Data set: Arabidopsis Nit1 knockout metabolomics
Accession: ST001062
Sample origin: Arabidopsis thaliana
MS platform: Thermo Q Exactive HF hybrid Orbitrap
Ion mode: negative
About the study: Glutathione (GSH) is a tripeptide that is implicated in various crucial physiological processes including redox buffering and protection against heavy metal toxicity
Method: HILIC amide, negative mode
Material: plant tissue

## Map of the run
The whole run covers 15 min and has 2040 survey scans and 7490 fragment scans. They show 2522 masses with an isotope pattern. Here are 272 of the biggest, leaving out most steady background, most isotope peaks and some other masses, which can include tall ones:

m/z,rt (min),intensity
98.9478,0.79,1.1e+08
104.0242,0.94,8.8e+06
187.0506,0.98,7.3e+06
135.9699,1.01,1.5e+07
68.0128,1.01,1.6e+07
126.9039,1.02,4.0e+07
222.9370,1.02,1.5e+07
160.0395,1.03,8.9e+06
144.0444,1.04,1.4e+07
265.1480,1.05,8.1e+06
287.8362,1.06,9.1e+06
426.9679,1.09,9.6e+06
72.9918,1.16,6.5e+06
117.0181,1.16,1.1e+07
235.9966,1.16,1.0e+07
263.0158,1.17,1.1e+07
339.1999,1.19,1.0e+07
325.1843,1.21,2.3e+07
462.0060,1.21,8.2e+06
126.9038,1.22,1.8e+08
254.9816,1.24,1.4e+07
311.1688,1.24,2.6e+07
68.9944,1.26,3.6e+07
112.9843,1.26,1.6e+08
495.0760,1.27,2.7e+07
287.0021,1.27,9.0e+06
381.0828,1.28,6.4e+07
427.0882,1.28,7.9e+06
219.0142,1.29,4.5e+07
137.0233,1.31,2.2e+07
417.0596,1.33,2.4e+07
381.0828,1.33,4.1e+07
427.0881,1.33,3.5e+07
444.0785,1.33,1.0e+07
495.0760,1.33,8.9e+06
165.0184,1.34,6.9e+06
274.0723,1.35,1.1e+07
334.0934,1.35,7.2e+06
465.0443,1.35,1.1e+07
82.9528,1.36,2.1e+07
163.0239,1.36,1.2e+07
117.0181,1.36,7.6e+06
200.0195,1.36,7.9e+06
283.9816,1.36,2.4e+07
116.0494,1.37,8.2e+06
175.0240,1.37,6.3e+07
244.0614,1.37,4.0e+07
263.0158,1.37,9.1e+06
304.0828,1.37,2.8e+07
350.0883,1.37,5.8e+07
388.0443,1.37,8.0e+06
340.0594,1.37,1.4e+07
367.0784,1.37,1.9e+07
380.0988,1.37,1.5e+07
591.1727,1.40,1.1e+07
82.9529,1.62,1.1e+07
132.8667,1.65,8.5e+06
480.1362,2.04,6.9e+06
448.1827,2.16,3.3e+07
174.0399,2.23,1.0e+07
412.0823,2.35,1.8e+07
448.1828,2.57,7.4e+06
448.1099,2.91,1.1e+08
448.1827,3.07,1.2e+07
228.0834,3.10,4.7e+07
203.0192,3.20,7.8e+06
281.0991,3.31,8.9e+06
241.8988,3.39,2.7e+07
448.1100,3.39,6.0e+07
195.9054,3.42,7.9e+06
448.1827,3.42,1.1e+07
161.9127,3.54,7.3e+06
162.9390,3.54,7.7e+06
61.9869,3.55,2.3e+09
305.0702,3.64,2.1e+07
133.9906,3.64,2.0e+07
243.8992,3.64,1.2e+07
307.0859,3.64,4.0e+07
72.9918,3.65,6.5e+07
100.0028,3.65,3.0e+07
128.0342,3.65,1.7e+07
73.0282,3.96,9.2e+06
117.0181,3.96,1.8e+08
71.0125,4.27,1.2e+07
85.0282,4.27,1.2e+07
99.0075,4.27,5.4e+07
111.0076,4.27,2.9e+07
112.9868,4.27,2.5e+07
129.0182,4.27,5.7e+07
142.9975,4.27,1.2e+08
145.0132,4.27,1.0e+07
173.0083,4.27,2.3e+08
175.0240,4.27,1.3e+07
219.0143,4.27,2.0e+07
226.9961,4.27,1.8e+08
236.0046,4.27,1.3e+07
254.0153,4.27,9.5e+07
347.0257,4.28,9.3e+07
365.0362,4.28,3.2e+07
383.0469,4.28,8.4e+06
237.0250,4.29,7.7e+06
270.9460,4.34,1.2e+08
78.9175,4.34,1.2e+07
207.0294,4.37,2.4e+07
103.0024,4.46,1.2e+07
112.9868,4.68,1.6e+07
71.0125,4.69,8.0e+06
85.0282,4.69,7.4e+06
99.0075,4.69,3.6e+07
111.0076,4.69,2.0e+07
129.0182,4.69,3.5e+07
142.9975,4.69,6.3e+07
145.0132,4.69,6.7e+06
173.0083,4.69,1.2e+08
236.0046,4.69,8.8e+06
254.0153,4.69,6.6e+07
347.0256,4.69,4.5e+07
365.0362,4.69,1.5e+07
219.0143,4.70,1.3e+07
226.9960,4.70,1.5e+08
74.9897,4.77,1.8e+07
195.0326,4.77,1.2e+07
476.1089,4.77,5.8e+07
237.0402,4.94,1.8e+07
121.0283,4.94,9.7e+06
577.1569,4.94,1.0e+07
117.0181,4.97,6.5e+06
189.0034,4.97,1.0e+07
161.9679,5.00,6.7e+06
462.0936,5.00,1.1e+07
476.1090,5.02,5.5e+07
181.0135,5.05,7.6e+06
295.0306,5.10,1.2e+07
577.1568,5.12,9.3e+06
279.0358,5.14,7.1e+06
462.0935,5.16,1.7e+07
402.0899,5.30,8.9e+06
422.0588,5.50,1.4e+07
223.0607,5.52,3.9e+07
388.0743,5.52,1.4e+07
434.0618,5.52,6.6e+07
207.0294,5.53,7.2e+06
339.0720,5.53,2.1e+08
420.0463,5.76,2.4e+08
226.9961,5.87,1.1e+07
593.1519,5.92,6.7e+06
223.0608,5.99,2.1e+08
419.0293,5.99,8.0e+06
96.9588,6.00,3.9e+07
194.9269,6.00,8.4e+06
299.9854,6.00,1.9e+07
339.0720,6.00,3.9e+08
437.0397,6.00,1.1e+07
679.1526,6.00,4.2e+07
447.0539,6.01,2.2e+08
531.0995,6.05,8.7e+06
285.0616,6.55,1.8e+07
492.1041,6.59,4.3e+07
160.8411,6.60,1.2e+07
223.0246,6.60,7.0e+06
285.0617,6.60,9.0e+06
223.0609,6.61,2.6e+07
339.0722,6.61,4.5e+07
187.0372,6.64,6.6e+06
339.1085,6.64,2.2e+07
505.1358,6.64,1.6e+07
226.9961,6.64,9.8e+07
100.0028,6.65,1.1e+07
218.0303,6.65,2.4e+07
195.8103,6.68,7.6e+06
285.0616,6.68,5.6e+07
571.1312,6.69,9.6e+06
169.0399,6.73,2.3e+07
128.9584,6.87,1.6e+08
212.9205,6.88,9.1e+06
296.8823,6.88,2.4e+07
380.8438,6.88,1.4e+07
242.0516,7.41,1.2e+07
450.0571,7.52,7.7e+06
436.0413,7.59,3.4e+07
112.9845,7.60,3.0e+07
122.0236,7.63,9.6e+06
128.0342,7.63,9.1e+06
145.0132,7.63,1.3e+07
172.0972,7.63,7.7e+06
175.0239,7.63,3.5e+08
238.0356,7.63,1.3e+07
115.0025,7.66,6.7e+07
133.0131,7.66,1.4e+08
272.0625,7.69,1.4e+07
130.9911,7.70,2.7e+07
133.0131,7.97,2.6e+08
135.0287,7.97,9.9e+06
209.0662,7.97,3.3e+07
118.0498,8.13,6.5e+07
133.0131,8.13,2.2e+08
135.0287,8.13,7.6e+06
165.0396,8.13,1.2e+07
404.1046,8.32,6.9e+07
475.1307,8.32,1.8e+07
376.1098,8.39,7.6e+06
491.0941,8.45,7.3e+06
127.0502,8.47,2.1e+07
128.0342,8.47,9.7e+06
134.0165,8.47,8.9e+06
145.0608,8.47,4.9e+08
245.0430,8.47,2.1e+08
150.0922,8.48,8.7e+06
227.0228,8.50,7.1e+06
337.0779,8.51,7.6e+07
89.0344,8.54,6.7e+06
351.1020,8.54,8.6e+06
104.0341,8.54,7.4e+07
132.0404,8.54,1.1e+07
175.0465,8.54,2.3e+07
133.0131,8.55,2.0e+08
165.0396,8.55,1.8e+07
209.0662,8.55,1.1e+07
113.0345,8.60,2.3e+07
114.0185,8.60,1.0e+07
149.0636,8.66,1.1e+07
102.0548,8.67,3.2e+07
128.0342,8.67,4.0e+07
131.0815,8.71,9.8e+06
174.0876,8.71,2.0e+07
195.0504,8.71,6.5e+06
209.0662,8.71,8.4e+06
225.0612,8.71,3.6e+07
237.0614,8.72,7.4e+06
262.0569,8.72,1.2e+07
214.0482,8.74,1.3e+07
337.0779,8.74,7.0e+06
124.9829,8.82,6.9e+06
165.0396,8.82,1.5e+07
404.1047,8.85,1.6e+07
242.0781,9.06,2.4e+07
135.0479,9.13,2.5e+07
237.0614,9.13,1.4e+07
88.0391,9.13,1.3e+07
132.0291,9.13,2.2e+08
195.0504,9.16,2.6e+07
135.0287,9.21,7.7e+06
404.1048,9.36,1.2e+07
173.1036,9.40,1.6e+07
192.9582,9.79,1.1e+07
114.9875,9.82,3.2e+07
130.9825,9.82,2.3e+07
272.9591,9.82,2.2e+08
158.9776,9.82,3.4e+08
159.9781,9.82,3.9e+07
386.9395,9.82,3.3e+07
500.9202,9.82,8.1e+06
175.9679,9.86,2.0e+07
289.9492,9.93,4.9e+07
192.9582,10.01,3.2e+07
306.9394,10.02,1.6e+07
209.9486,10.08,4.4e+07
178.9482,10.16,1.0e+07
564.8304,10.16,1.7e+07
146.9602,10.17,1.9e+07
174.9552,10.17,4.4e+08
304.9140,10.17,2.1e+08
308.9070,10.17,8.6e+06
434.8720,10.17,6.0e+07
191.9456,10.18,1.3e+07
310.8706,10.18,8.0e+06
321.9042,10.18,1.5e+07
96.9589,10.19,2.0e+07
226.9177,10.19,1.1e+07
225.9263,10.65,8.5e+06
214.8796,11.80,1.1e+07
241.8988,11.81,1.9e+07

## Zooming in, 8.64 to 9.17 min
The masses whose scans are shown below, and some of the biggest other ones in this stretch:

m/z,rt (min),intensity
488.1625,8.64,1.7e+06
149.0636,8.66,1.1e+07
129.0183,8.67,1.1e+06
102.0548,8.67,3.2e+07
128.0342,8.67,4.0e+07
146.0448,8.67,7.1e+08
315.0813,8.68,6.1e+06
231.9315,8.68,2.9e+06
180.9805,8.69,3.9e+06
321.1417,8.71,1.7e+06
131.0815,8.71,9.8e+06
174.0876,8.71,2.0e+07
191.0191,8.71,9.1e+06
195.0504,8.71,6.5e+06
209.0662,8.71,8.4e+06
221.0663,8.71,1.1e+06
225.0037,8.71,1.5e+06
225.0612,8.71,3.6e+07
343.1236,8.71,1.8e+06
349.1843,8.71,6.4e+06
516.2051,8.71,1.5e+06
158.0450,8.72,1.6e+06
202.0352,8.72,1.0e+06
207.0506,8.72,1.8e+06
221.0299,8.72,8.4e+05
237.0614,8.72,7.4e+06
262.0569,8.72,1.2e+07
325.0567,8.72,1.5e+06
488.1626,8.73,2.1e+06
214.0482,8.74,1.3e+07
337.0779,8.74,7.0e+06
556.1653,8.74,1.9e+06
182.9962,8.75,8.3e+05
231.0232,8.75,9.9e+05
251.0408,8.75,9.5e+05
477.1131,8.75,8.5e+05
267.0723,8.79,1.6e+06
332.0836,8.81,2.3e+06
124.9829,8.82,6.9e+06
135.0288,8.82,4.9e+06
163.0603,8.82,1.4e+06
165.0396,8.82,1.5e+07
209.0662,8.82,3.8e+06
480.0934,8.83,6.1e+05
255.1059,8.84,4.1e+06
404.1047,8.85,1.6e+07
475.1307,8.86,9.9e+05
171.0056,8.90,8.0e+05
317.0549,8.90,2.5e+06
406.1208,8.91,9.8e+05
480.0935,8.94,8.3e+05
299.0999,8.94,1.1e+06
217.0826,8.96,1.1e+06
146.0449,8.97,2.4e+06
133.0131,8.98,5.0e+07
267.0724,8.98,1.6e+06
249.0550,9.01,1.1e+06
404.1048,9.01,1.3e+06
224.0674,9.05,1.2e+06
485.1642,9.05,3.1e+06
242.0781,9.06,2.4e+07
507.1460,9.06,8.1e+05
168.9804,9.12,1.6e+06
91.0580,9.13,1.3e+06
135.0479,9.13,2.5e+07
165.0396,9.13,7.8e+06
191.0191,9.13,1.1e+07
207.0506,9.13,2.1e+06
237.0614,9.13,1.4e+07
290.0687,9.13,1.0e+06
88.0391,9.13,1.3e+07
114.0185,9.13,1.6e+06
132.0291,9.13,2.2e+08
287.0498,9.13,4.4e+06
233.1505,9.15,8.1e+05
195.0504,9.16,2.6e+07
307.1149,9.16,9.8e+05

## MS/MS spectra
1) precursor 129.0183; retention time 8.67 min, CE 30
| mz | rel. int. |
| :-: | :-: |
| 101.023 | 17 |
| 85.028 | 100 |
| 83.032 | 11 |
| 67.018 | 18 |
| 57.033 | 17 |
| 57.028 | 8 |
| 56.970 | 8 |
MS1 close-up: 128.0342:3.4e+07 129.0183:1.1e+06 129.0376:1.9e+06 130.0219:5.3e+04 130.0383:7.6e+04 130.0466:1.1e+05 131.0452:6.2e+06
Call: The ion is C5H5O4-.
Peaks: 57.033: C3H5O- (loss of C2O3); 67.018: C4H3O- (loss of CH2O3); 85.028: C4H5O2- (loss of CO2); 101.023: C4H5O3- (loss of CO)

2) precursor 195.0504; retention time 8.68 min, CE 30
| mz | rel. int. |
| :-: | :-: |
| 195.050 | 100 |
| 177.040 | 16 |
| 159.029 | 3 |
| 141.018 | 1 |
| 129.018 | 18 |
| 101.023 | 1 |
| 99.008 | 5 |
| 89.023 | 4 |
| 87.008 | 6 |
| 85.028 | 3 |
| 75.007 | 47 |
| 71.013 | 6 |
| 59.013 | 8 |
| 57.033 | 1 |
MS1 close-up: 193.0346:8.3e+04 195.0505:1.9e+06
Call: C6H12O7, [M-H]-: Gluconic acid or an isomer (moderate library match). O=C(O)C(O)C(O)C(O)C(O)CO. Belongs to Organic oxygen compounds / Organooxygen compounds.
Peaks: 57.033: C3H5O-; 59.013: C2H3O2-; 71.013: C3H3O2-; 75.007: C2H3O3-; 85.028: C4H5O2-; 87.008: C3H3O3-; 89.023: C3H5O3-; 99.008: C4H3O3-; 101.023: C4H5O3- (loss of C2H6O4); 129.018: C5H5O4-; 159.029: C6H7O5- (loss of 2 H2O); 177.040: C6H9O6- (loss of H2O); 195.050: C6H11O7- (precursor)

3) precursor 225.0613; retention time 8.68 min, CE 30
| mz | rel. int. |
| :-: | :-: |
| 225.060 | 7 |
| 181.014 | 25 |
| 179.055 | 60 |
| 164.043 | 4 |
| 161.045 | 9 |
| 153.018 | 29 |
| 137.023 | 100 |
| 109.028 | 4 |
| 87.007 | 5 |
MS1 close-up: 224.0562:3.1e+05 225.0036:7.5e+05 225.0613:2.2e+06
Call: The ion is C7H13O8-.

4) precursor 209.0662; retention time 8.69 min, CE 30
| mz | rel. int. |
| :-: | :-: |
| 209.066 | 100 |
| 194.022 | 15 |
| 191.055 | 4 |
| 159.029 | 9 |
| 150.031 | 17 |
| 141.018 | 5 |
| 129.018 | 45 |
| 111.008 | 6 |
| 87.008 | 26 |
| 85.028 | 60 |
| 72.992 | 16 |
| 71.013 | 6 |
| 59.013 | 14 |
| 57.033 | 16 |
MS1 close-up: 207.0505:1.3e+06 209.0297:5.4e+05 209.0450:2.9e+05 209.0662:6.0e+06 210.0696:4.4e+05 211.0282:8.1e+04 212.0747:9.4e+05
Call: Ion C7H13O7-, likely [M-H]- of C7H14O7; structure open.
Ranked candidates for C7H14O7 [M-H]-: 2,4,5,6-tetrahydroxy-3-methoxyhexanoic acid, COC(C(O)C(=O)O)C(O)C(O)CO (in silico): 0.12; COC(CO)C(O)C(O)C(O)C(=O)O (in silico): 0.03; other: 0.85
Peaks: 57.033: C3H5O-; 59.013: C2H3O2-; 71.013: C3H3O2-; 72.992: C2HO3-; 85.028: C4H5O2-; 87.008: C3H3O3-; 111.008: C5H3O3-; 129.018: C5H5O4-; 141.018: C6H5O4-; 159.029: C6H7O5-; 191.055: C7H11O6- (loss of H2O); 209.066: C7H13O7- (precursor)

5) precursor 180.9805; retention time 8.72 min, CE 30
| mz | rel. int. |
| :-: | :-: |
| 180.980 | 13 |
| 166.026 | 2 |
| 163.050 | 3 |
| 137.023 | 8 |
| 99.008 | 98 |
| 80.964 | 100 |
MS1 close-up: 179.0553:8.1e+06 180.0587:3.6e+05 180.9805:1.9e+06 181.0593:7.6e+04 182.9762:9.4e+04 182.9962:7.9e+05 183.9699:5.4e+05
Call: The ion is C4H5O6S-.
Peaks: 80.964: HO3S-; 99.008: C4H3O3- (loss of H2O3S); 180.980: C4H5O6S- (precursor)

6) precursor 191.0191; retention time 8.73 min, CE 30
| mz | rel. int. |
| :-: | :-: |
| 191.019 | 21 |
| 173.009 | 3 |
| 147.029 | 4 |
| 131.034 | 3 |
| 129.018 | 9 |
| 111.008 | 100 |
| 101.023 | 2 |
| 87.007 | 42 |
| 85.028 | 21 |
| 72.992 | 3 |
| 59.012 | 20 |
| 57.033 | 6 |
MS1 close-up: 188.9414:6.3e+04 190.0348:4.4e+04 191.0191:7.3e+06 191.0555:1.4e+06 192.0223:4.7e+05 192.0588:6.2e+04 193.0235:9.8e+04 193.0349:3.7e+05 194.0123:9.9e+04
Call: Ion C6H7O7-, likely [M-H]- of C6H8O7; structure open.
Ranked candidates for C6H8O7 [M-H]-: Citric acid, O=C(O)CC(O)(CC(=O)O)C(=O)O: 0.44; Isocitric acid, O=C(O)CC(C(=O)O)C(O)C(=O)O: 0.08; 2,3,4,5-tetrahydroxy-6-oxohex-2-enoic acid, O=CC(O)C(O)C(O)=C(O)C(=O)O: 0.07; other: 0.41
Peaks: 57.033: C3H5O-; 59.012: C2H3O2-; 85.028: C4H5O2-; 87.007: C3H3O3-; 111.008: C5H3O3- (loss of CH4O4); 129.018: C5H5O4- (loss of CH2O3); 147.029: C5H7O5- (loss of CO2); 191.019: C6H7O7- (precursor)

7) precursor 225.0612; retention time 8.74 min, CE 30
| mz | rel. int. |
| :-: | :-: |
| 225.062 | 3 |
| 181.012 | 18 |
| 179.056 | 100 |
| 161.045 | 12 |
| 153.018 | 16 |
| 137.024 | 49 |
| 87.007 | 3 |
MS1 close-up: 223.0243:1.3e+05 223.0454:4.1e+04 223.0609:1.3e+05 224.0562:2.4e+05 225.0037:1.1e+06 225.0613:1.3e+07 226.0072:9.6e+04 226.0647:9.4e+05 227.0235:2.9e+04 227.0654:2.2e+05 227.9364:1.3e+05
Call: The ion is C7H13O8-. Likely class: Organooxygen compounds.
Peaks: 153.018: C7H5O4-; 161.045: C6H9O5- (loss of CH2O2 + H2O); 179.056: C6H11O6- (loss of CH2O2); 225.062: C7H13O8- (precursor)

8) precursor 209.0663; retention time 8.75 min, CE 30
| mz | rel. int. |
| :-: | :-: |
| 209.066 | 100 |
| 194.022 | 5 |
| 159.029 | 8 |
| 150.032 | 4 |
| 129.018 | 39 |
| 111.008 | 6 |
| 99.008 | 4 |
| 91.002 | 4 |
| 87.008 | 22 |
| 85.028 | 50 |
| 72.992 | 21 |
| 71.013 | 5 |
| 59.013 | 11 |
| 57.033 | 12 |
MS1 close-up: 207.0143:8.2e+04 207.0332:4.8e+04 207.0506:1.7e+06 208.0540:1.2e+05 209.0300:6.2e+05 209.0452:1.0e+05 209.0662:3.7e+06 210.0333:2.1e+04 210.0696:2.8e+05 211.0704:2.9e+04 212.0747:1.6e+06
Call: Ion C7H13O7-, likely [M-H]- of C7H14O7; structure open.
Ranked candidates for C7H14O7 [M-H]-: 2,4,5,6-tetrahydroxy-3-methoxyhexanoic acid, COC(C(O)C(=O)O)C(O)C(O)CO (in silico): 0.12; COC(CO)C(O)C(O)C(O)C(=O)O (in silico): 0.03; other: 0.85
Peaks: 57.033: C3H5O-; 59.013: C2H3O2-; 71.013: C3H3O2-; 72.992: C2HO3-; 85.028: C4H5O2-; 87.008: C3H3O3-; 91.002: C2H3O4-; 99.008: C4H3O3-; 111.008: C5H3O3-; 129.018: C5H5O4-; 159.029: C6H7O5-; 209.066: C7H13O7- (precursor)

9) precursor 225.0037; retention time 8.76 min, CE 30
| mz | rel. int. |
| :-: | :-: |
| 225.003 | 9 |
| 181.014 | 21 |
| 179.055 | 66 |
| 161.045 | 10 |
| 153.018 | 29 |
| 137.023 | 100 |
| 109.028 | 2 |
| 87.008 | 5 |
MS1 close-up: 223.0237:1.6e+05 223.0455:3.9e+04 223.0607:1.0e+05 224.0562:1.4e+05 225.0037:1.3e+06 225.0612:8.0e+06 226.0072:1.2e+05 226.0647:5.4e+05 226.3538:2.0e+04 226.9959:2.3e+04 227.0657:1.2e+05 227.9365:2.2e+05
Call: Ion C9H5O7-, likely [M-H]- of C9H6O7; structure open.
Ranked candidates for C9H6O7 [M-H]-: O=C(O)c1cc(O)c(O)c(=O)cc1C(=O)O (in silico): 0.09; 2,4-dihydroxy-5-oxalobenzoic acid, O=C(O)C(=O)c1cc(C(=O)O)c(O)cc1O: 0.05; 5-hydroxybenzene-1,2,3-tricarboxylic acid, O=C(O)c1cc(O)cc(C(=O)O)c1C(=O)O: 0.03; other: 0.83
Peaks: 137.023: C7H5O3- (loss of C2O4); 153.018: C7H5O4- (loss of C2O3); 181.014: C8H5O5- (loss of CO2); 225.003: C9H5O7- (precursor)

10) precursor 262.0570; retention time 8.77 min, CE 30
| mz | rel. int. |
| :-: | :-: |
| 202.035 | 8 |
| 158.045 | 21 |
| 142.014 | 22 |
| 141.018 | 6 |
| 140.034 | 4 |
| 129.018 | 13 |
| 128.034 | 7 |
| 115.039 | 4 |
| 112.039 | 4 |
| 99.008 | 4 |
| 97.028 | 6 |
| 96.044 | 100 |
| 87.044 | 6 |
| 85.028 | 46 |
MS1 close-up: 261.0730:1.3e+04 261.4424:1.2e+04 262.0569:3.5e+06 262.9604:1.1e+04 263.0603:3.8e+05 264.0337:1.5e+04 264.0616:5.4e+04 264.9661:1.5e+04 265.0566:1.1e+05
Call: Ion C9H12NO8-, likely [M-H]- of C9H13NO8; structure open.
Ranked candidates for C9H13NO8 [M-H]-: Ascorbalamic acid, O=C(O)C1CC(O)(C2(O)OCC(O)C2O)C(=O)N1: 0.27; O=C1NC(=O)C(C2OC(CO)C(O)C(O)C2O)O1: 0.05; other: 0.68
Peaks: 85.028: C4H5O2-; 87.044: C4H7O2-; 96.044: C5H6NO-; 97.028: C5H5O2-; 99.008: C4H3O3-; 112.039: C5H6NO2-; 115.039: C5H7O3-; 128.034: C5H6NO3-; 129.018: C5H5O4-; 141.018: C6H5O4-; 142.014: C5H4NO4-; 158.045: C6H8NO4-

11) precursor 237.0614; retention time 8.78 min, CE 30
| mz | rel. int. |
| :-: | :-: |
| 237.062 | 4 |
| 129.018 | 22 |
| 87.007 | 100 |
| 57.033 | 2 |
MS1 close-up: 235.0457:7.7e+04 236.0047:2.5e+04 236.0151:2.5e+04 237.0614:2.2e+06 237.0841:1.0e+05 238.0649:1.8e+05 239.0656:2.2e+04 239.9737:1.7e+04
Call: The ion is C8H13O8-.
Peaks: 87.007: C3H3O3-; 129.018: C5H5O4-; 237.062: C8H13O8- (precursor)

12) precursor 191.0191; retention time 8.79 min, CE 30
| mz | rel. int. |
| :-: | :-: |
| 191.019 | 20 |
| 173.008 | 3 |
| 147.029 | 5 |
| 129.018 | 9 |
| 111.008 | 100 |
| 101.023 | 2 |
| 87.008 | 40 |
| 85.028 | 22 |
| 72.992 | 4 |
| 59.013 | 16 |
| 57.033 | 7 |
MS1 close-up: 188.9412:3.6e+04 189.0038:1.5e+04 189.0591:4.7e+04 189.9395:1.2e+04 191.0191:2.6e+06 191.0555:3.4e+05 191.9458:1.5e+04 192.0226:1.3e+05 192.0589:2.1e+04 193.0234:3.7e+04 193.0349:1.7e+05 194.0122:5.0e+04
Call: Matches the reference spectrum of Citric acid. Formula C6H8O7, ion [M-H]-, structure C(C(=O)O)C(O)(CC(=O)O)C(=O)O.
Peaks: 57.033: C3H5O-; 85.028: C4H5O2-; 87.008: C3H3O3-; 101.023: C4H5O3- (loss of C2H2O4); 111.008: C5H3O3- (loss of CH4O4); 129.018: C5H5O4- (loss of CH2O3); 147.029: C5H7O5- (loss of CO2); 173.008: C6H5O6- (loss of H2O); 191.019: C6H7O7- (precursor)

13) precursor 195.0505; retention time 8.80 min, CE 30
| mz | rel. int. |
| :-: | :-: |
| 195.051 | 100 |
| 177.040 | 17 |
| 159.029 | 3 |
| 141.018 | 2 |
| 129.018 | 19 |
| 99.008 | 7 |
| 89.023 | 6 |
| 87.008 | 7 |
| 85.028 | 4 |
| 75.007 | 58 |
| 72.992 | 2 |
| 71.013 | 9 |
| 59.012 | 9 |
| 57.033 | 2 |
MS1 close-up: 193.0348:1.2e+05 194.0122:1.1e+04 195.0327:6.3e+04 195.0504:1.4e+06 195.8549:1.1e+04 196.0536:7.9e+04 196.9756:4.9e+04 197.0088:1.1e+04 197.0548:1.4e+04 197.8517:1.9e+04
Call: Tentative: Gluconic acid (C6H12O7, [M-H]-), O=C(O)C(O)C(O)C(O)C(O)CO, or a close isomer. Class: Organic oxygen compounds > Organooxygen compounds.
Peaks: 57.033: C3H5O-; 59.012: C2H3O2-; 71.013: C3H3O2-; 72.992: C2HO3-; 75.007: C2H3O3-; 85.028: C4H5O2-; 87.008: C3H3O3-; 89.023: C3H5O3-; 99.008: C4H3O3-; 129.018: C5H5O4-; 159.029: C6H7O5- (loss of 2 H2O); 177.040: C6H9O6- (loss of H2O); 195.051: C6H11O7- (precursor)

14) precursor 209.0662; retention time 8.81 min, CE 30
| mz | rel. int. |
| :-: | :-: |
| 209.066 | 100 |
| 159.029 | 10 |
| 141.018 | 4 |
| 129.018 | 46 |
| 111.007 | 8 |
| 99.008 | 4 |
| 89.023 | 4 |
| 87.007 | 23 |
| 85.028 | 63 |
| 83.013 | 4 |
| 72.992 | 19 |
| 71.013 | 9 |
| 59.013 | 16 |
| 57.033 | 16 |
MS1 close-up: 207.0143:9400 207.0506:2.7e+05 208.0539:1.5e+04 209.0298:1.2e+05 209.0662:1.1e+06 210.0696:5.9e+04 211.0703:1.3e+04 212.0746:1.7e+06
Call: The ion is C7H13O7-.
Peaks: 57.033: C3H5O-; 59.013: C2H3O2-; 71.013: C3H3O2-; 72.992: C2HO3-; 83.013: C4H3O2-; 85.028: C4H5O2-; 87.007: C3H3O3-; 89.023: C3H5O3-; 99.008: C4H3O3-; 111.007: C5H3O3-; 129.018: C5H5O4-; 141.018: C6H5O4-; 159.029: C6H7O5-; 209.066: C7H13O7- (precursor)

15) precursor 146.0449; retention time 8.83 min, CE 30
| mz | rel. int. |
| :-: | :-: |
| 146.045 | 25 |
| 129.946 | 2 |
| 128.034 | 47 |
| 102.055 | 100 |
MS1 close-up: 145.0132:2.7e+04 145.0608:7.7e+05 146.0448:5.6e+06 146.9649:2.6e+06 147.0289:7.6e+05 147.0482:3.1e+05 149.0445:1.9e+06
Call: Ion C5H8NO4-, likely [M-H]- of C5H9NO4; structure open.
Ranked candidates for C5H9NO4 [M-H]-: glutamic acid, NC(CCC(=O)O)C(=O)O: 0.21; threo-beta-Methylaspartic acid, CC(C(=O)O)C(N)C(=O)O: 0.06; other: 0.73
Peaks: 102.055: C4H8NO2- (loss of CO2); 128.034: C5H6NO3- (loss of H2O); 146.045: C5H8NO4- (precursor)

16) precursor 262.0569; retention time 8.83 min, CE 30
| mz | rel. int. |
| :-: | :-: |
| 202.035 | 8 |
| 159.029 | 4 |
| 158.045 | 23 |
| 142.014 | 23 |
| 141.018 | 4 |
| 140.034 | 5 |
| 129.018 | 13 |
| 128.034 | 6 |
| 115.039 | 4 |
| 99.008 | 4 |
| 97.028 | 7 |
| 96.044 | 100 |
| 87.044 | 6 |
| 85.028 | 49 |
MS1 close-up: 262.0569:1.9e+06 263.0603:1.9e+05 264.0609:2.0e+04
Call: Ion C9H12NO8-, likely [M-H]- of C9H13NO8; structure open.
Ranked candidates for C9H13NO8 [M-H]-: Ascorbalamic acid, O=C(O)C1CC(O)(C2(O)OCC(O)C2O)C(=O)N1: 0.27; O=C1NC(=O)C(C2OC(CO)C(O)C(O)C2O)O1: 0.05; other: 0.68
Peaks: 85.028: C4H5O2-; 87.044: C4H7O2-; 96.044: C5H6NO-; 97.028: C5H5O2-; 99.008: C4H3O3-; 115.039: C5H7O3-; 128.034: C5H6NO3-; 129.018: C5H5O4-; 140.034: C6H6NO3-; 141.018: C6H5O4-; 142.014: C5H4NO4-; 158.045: C6H8NO4-; 159.029: C6H7O5-; 202.035: C7H8NO6- (loss of C2H4O2)

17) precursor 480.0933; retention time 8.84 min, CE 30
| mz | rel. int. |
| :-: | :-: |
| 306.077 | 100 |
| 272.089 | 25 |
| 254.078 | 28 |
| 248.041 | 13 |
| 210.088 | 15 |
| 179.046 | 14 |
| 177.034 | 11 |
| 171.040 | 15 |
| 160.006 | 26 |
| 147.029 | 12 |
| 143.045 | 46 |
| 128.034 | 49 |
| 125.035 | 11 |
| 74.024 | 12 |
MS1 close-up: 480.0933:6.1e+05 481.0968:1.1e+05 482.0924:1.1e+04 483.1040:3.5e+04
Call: Ion C16H22N3O12S-, likely [M-H]- of C16H23N3O12S; structure open. Likely class: Carboxylic acids and derivatives.
Ranked candidates for C16H23N3O12S [M-H]-: NC(CCC(=O)NC(CSC(C(=O)O)C(CC(=O)O)C(=O)O)C(=O)NCC(=O)O)C(=O)O (in silico): 0.15; NC(CCC(=O)O)C(=O)NC(CSC(C(=O)O)C(CC(=O)O)C(=O)O)C(=O)NCC(=O)O: 0.05; other: 0.80
Peaks: 74.024: C2H4NO2-; 125.035: C5H5N2O2-; 128.034: C5H6NO3-; 143.045: C5H7N2O3-; 147.029: C5H7O5-; 160.006: C5H6NO3S-; 171.040: C6H7N2O4-; 179.046: C8H7N2O3-; 248.041: C5H14NO8S-

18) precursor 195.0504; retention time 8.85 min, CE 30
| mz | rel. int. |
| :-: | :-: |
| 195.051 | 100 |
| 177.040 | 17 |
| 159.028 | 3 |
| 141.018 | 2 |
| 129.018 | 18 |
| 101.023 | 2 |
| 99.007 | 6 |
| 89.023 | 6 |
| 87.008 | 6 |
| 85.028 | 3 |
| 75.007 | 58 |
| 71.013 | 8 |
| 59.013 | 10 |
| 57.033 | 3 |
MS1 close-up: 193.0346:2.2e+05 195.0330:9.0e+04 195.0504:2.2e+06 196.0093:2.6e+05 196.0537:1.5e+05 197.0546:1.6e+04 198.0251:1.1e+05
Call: Formula C6H12O7, ion [M-H]-. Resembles Gluconic acid (O=C(O)C(O)C(O)C(O)C(O)CO) but not peak for peak; possibly an isomer. Stereochemistry is not determined. Class: Organic oxygen compounds > Organooxygen compounds.
Peaks: 57.033: C3H5O-; 59.013: C2H3O2-; 71.013: C3H3O2-; 75.007: C2H3O3-; 85.028: C4H5O2-; 87.008: C3H3O3-; 89.023: C3H5O3-; 99.007: C4H3O3-; 129.018: C5H5O4-; 159.028: C6H7O5- (loss of 2 H2O); 177.040: C6H9O6- (loss of H2O); 195.051: C6H11O7- (precursor)

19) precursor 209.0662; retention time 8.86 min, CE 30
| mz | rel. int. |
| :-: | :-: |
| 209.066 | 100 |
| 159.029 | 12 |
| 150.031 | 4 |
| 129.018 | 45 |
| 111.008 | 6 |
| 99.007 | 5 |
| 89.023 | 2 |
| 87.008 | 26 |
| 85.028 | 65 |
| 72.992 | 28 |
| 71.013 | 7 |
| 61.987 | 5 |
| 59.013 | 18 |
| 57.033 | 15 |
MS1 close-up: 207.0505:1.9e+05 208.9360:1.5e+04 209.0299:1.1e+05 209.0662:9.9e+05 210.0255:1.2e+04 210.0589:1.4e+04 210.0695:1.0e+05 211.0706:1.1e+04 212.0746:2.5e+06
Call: The ion is C7H13O7-.
Peaks: 57.033: C3H5O-; 59.013: C2H3O2-; 71.013: C3H3O2-; 72.992: C2HO3-; 85.028: C4H5O2-; 87.008: C3H3O3-; 99.007: C4H3O3-; 111.008: C5H3O3-; 129.018: C5H5O4-; 159.029: C6H7O5-; 209.066: C7H13O7- (precursor)

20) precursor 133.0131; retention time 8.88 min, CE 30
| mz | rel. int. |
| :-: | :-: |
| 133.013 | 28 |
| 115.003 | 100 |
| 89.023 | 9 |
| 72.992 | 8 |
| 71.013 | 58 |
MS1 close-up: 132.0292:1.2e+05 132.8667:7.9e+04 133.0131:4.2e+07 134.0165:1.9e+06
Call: The ion is C4H5O5-.
Peaks: 71.013: C3H3O2- (loss of CH2O3); 72.992: C2HO3- (loss of C2H4O2); 89.023: C3H5O3- (loss of CO2); 115.003: C4H3O4- (loss of H2O); 133.013: C4H5O5- (precursor)

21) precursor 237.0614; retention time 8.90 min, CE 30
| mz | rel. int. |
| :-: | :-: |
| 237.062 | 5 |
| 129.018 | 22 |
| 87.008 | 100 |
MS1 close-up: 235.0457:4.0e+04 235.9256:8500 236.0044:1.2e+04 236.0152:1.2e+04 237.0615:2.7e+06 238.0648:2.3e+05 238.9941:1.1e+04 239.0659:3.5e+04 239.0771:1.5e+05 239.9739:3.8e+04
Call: The ion is C8H13O8-. Possibly formed in the source.
Peaks: 87.008: C3H3O3-; 129.018: C5H5O4-; 237.062: C8H13O8- (precursor)

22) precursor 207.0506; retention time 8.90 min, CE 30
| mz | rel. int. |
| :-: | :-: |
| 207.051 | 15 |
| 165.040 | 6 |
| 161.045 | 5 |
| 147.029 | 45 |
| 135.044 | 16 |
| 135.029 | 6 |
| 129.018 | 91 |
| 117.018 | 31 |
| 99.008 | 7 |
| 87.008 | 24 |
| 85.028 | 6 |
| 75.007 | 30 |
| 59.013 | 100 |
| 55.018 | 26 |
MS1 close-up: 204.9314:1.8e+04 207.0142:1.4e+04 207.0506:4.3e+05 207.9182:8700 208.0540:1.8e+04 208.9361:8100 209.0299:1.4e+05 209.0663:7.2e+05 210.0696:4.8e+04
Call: The ion is C7H11O7-.
Peaks: 55.018: C3H3O-; 59.013: C2H3O2-; 75.007: C2H3O3-; 85.028: C4H5O2-; 87.008: C3H3O3-; 99.008: C4H3O3-; 117.018: C4H5O4- (loss of C3H6O3); 129.018: C5H5O4- (loss of C2H6O3); 135.029: C4H7O5- (loss of C3H4O2); 147.029: C5H7O5- (loss of C2H4O2); 207.051: C7H11O7- (precursor)

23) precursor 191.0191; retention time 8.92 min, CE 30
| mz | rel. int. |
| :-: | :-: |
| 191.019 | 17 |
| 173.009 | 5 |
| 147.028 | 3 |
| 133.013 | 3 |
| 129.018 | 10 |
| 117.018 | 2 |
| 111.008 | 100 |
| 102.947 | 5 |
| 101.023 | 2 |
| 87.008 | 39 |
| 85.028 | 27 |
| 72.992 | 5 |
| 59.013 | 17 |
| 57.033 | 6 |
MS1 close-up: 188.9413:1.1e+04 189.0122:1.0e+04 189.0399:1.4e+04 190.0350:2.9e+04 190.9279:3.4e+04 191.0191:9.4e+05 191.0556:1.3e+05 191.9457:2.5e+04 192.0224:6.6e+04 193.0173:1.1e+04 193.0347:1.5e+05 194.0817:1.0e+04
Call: Ion C6H7O7-, likely [M-H]- of C6H8O7; structure open.
Ranked candidates for C6H8O7 [M-H]-: Citric acid, O=C(O)CC(O)(CC(=O)O)C(=O)O: 0.44; Isocitric acid, O=C(O)CC(C(=O)O)C(O)C(=O)O: 0.08; 2,3,4,5-tetrahydroxy-6-oxohex-2-enoic acid, O=CC(O)C(O)C(O)=C(O)C(=O)O: 0.07; other: 0.41
Peaks: 57.033: C3H5O-; 59.013: C2H3O2-; 72.992: C2HO3-; 85.028: C4H5O2-; 87.008: C3H3O3-; 111.008: C5H3O3- (loss of CH4O4); 129.018: C5H5O4- (loss of CH2O3); 173.009: C6H5O6- (loss of H2O); 191.019: C6H7O7- (precursor)

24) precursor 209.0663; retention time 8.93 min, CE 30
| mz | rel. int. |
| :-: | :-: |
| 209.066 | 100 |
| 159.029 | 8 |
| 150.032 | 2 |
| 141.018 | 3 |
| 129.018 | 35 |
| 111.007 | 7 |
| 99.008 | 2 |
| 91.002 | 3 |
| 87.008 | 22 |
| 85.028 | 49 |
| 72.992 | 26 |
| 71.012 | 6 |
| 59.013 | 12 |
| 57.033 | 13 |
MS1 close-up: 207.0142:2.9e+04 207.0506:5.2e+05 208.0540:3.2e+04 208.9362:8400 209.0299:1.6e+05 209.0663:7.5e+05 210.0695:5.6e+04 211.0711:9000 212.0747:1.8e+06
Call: The ion is C7H13O7-.
Peaks: 57.033: C3H5O-; 59.013: C2H3O2-; 71.012: C3H3O2-; 72.992: C2HO3-; 85.028: C4H5O2-; 87.008: C3H3O3-; 91.002: C2H3O4-; 99.008: C4H3O3-; 111.007: C5H3O3-; 129.018: C5H5O4-; 141.018: C6H5O4-; 159.029: C6H7O5-; 209.066: C7H13O7- (precursor)

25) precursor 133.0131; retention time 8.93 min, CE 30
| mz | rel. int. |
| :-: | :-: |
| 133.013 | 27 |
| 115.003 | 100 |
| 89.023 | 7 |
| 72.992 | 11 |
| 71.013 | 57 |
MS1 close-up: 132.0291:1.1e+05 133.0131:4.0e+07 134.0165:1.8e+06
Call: The ion is C4H5O5-.
Peaks: 71.013: C3H3O2- (loss of CH2O3); 72.992: C2HO3- (loss of C2H4O2); 89.023: C3H5O3- (loss of CO2); 115.003: C4H3O4- (loss of H2O); 133.013: C4H5O5- (precursor)

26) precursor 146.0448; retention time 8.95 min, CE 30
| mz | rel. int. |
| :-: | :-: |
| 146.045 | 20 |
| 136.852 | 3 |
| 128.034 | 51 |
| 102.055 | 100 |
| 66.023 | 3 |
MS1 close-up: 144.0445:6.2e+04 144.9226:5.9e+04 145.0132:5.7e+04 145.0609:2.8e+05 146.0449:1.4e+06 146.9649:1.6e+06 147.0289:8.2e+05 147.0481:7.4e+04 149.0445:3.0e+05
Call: Ion C5H8NO4-, likely [M-H]- of C5H9NO4; structure open.
Ranked candidates for C5H9NO4 [M-H]-: glutamic acid, NC(CCC(=O)O)C(=O)O: 0.14; threo-beta-Methylaspartic acid, CC(C(=O)O)C(N)C(=O)O: 0.03; other: 0.83
Peaks: 102.055: C4H8NO2- (loss of CO2); 128.034: C5H6NO3- (loss of H2O); 146.045: C5H8NO4- (precursor)

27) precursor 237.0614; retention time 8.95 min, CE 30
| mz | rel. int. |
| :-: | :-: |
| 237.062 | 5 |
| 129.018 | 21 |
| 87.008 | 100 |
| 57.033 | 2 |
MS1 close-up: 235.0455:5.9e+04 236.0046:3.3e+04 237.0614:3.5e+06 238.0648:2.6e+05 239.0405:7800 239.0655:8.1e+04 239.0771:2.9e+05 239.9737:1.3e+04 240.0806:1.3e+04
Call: The ion is C8H13O8-. Possibly formed in the source.
Peaks: 87.008: C3H3O3-; 129.018: C5H5O4-; 237.062: C8H13O8- (precursor)

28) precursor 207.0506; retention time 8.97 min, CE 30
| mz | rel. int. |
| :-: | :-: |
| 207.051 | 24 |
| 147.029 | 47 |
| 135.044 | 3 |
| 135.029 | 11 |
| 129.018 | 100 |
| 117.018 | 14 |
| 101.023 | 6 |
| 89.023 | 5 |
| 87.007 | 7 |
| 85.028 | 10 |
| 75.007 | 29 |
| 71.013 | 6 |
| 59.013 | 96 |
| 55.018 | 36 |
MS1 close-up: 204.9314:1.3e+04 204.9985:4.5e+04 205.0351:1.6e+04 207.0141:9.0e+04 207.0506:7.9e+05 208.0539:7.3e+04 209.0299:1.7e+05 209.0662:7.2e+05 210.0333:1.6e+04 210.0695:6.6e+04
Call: Level 3: related to the [M+HCOO]- ion of Ribono-1,4-lactone, O=C1OC(CO)C(O)C1O, with +CH2 (+14.0157 Da). So [M+HCOO]- of C6H10O5. The scaffold is a hypothesis.
Peaks: 59.013: C2H3O2-; 71.013: C3H3O2-; 75.007: C2H3O3-; 85.028: C4H5O2-; 89.023: C3H5O3-; 101.023: C4H5O3-; 129.018: C5H5O4- (loss of C2H6O3); 147.029: C5H7O5- (loss of C2H4O2); 207.051: C7H11O7- (precursor)

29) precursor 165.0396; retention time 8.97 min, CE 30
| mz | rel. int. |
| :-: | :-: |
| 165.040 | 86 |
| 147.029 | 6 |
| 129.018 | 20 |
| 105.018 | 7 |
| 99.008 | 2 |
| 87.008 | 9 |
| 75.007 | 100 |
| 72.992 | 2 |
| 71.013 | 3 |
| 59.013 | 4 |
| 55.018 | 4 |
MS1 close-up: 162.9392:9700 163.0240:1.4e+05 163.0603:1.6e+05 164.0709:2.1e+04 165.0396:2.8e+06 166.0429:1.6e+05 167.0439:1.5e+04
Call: The ion is C5H9O6-. Likely class: Organooxygen compounds.
Peaks: 55.018: C3H3O-; 59.013: C2H3O2-; 75.007: C2H3O3- (loss of C3H6O3); 87.008: C3H3O3- (loss of C2H6O3); 105.018: C3H5O4- (loss of C2H4O2); 129.018: C5H5O4- (loss of 2 H2O); 147.029: C5H7O5- (loss of H2O); 165.040: C5H9O6- (precursor)

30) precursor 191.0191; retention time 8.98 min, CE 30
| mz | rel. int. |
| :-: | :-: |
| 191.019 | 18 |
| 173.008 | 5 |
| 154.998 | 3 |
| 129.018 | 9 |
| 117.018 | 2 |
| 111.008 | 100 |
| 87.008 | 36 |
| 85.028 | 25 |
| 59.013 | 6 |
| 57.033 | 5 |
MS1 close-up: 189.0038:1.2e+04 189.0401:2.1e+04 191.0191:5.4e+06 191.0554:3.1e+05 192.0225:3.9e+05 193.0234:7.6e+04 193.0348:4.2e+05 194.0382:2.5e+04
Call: Level 2: Citric acid | C6H8O7 | [M-H]- | O=C(O)CC(O)(CC(=O)O)C(=O)O.
Peaks: 57.033: C3H5O-; 85.028: C4H5O2-; 87.008: C3H3O3-; 111.008: C5H3O3- (loss of CH4O4); 129.018: C5H5O4- (loss of CH2O3); 173.008: C6H5O6- (loss of H2O); 191.019: C6H7O7- (precursor)

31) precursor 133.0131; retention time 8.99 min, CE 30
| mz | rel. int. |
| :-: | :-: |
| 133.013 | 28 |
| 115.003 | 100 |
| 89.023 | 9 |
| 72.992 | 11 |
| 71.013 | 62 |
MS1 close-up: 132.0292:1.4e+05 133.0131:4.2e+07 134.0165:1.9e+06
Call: The ion is C4H5O5-.
Peaks: 71.013: C3H3O2- (loss of CH2O3); 72.992: C2HO3- (loss of C2H4O2); 89.023: C3H5O3- (loss of CO2); 115.003: C4H3O4- (loss of H2O); 133.013: C4H5O5- (precursor)

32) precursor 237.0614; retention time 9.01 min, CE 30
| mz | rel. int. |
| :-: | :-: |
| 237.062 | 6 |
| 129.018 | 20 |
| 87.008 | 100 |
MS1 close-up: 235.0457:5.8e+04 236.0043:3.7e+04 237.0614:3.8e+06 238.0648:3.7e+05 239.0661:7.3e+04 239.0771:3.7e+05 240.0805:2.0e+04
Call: The ion is C8H13O8-. Possibly formed in the source.
Peaks: 87.008: C3H3O3-; 129.018: C5H5O4-; 237.062: C8H13O8- (precursor)

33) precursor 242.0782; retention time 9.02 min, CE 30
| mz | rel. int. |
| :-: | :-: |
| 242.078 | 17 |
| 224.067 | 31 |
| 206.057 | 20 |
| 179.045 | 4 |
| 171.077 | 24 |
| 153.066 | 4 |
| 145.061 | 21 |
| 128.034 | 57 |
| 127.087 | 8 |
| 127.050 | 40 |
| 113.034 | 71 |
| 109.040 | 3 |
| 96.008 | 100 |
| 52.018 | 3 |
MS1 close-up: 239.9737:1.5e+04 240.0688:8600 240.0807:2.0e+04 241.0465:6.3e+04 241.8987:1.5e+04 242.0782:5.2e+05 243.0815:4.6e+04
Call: The ion is C9H12N3O5-. Likely class: Carboxylic acids and derivatives.
Peaks: 96.008: C4H2NO2-; 113.034: C4H5N2O2-; 127.050: C5H7N2O2-; 127.087: C6H11N2O-; 128.034: C5H6NO3-; 145.061: C5H9N2O3- (loss of C4H3NO2); 153.066: C7H9N2O2- (loss of C2H3NO3); 171.077: C7H11N2O3- (loss of C2HNO2); 179.045: C8H7N2O3- (loss of CH5NO2); 242.078: C9H12N3O5- (precursor)

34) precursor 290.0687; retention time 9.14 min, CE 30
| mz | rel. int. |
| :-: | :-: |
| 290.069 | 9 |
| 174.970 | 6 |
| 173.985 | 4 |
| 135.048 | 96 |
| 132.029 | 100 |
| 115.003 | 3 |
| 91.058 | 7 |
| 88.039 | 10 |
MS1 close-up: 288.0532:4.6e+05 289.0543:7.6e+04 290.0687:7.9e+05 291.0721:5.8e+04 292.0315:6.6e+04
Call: Small ions: 88.039 C3H6NO2-. Candidate ion formulas, none certain: C11H16NO6S-, score 0.34.

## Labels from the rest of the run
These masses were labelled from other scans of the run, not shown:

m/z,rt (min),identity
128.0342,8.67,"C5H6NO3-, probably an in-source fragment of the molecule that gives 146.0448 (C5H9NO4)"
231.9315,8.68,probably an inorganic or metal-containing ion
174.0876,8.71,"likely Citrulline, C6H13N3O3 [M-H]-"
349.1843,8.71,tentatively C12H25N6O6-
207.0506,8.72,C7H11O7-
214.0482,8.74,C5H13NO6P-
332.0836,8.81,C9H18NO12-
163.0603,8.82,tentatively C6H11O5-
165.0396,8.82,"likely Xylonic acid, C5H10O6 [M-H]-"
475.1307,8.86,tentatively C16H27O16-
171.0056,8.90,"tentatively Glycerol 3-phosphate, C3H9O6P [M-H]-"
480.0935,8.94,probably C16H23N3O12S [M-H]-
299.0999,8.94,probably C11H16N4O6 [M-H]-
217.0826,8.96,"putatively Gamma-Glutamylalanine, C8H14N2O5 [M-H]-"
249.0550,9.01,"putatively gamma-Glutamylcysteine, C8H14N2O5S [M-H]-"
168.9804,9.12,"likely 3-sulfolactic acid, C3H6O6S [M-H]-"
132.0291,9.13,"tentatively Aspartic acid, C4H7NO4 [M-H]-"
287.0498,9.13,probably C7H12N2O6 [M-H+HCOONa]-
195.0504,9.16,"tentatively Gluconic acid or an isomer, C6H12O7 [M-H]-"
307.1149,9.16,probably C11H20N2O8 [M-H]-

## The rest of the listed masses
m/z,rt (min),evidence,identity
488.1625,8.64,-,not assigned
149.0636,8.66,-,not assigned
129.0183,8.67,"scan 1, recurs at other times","C5H5O4- (perhaps background, or a peak's tail)"
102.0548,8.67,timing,probably an in-source fragment of the molecule that gives 146.0448 (C5H9NO4)
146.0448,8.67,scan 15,probably C5H9NO4 [M-H]-
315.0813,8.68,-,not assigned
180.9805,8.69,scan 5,C4H5O6S-
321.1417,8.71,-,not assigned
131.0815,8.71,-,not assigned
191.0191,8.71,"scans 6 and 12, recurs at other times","putatively Citric acid, C6H8O7 [M-H]- (perhaps background, or a peak's tail)"
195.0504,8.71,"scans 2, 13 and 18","tentatively Gluconic acid or an isomer, C6H12O7 [M-H]-"
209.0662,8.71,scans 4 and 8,probably C7H14O7 [M-H]-
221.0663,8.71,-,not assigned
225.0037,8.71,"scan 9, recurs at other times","probably C9H6O7 [M-H]- (perhaps background, or a peak's tail)"
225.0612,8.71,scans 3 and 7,probably C7H13O8-
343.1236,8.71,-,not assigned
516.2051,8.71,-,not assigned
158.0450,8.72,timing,probably an in-source fragment of the molecule that gives 262.0569 (C9H13NO8)
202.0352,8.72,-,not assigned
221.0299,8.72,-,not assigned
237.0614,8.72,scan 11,C8H13O8-
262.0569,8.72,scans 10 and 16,probably C9H13NO8 [M-H]-
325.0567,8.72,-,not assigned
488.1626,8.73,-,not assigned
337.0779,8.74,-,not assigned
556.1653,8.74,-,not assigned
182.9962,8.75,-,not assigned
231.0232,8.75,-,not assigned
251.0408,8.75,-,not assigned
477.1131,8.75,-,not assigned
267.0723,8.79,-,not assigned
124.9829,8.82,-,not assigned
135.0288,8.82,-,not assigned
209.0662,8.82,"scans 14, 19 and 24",C7H13O7-
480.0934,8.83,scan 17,probably C16H23N3O12S [M-H]-
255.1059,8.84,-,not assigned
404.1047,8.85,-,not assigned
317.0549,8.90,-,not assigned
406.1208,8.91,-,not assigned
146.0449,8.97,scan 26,probably C5H9NO4 [M-H]-
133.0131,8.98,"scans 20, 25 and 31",C4H5O5-
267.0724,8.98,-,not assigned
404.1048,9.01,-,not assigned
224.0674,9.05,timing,probably [M-H-H2O]- of the molecule that gives 242.0781 (C9H13N3O5)
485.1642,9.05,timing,probably [2M-H]- of the molecule that gives 242.0781 (C9H13N3O5)
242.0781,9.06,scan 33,"C9H12N3O5-, which with 224.0674, 485.1642 and 507.1460 fits [M-H]- of C9H13N3O5"
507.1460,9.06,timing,probably [2M+Na-2H]- of the molecule that gives 242.0781 (C9H13N3O5)
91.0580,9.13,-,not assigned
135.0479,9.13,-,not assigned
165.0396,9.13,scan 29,C5H9O6-
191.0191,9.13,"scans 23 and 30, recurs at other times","putatively Citric acid, C6H8O7 [M-H]- (perhaps background, or a peak's tail)"
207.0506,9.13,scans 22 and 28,probably C6H10O5 [M+HCOO]-
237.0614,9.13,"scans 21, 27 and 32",C8H13O8-
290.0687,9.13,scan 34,not assigned
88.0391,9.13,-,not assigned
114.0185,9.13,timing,probably [M-H-H2O]- of the molecule that gives 132.0291 (tentatively Aspartic acid)
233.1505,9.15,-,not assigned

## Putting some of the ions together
- At 8.67 min, 3 masses probably come from one molecule, C5H9NO4: 146.0448 [M-H]-, 102.0548 fragment and 128.0342 fragment.
- At 8.72 min, 2 masses probably come from one molecule, C9H13NO8: 262.0569 [M-H]- and 158.0450 fragment.
- At 9.06 min, 4 masses probably come from one molecule, C9H13N3O5: 242.0781 [M-H]-, 224.0674 [M-H-H2O]-, 485.1642 [2M-H]- and 507.1460 [2M+Na-2H]-.
- At 9.13 min, 2 masses probably come from one molecule, tentatively Aspartic acid (C4H7NO4): 132.0291 [M-H]- and 114.0185 [M-H-H2O]-.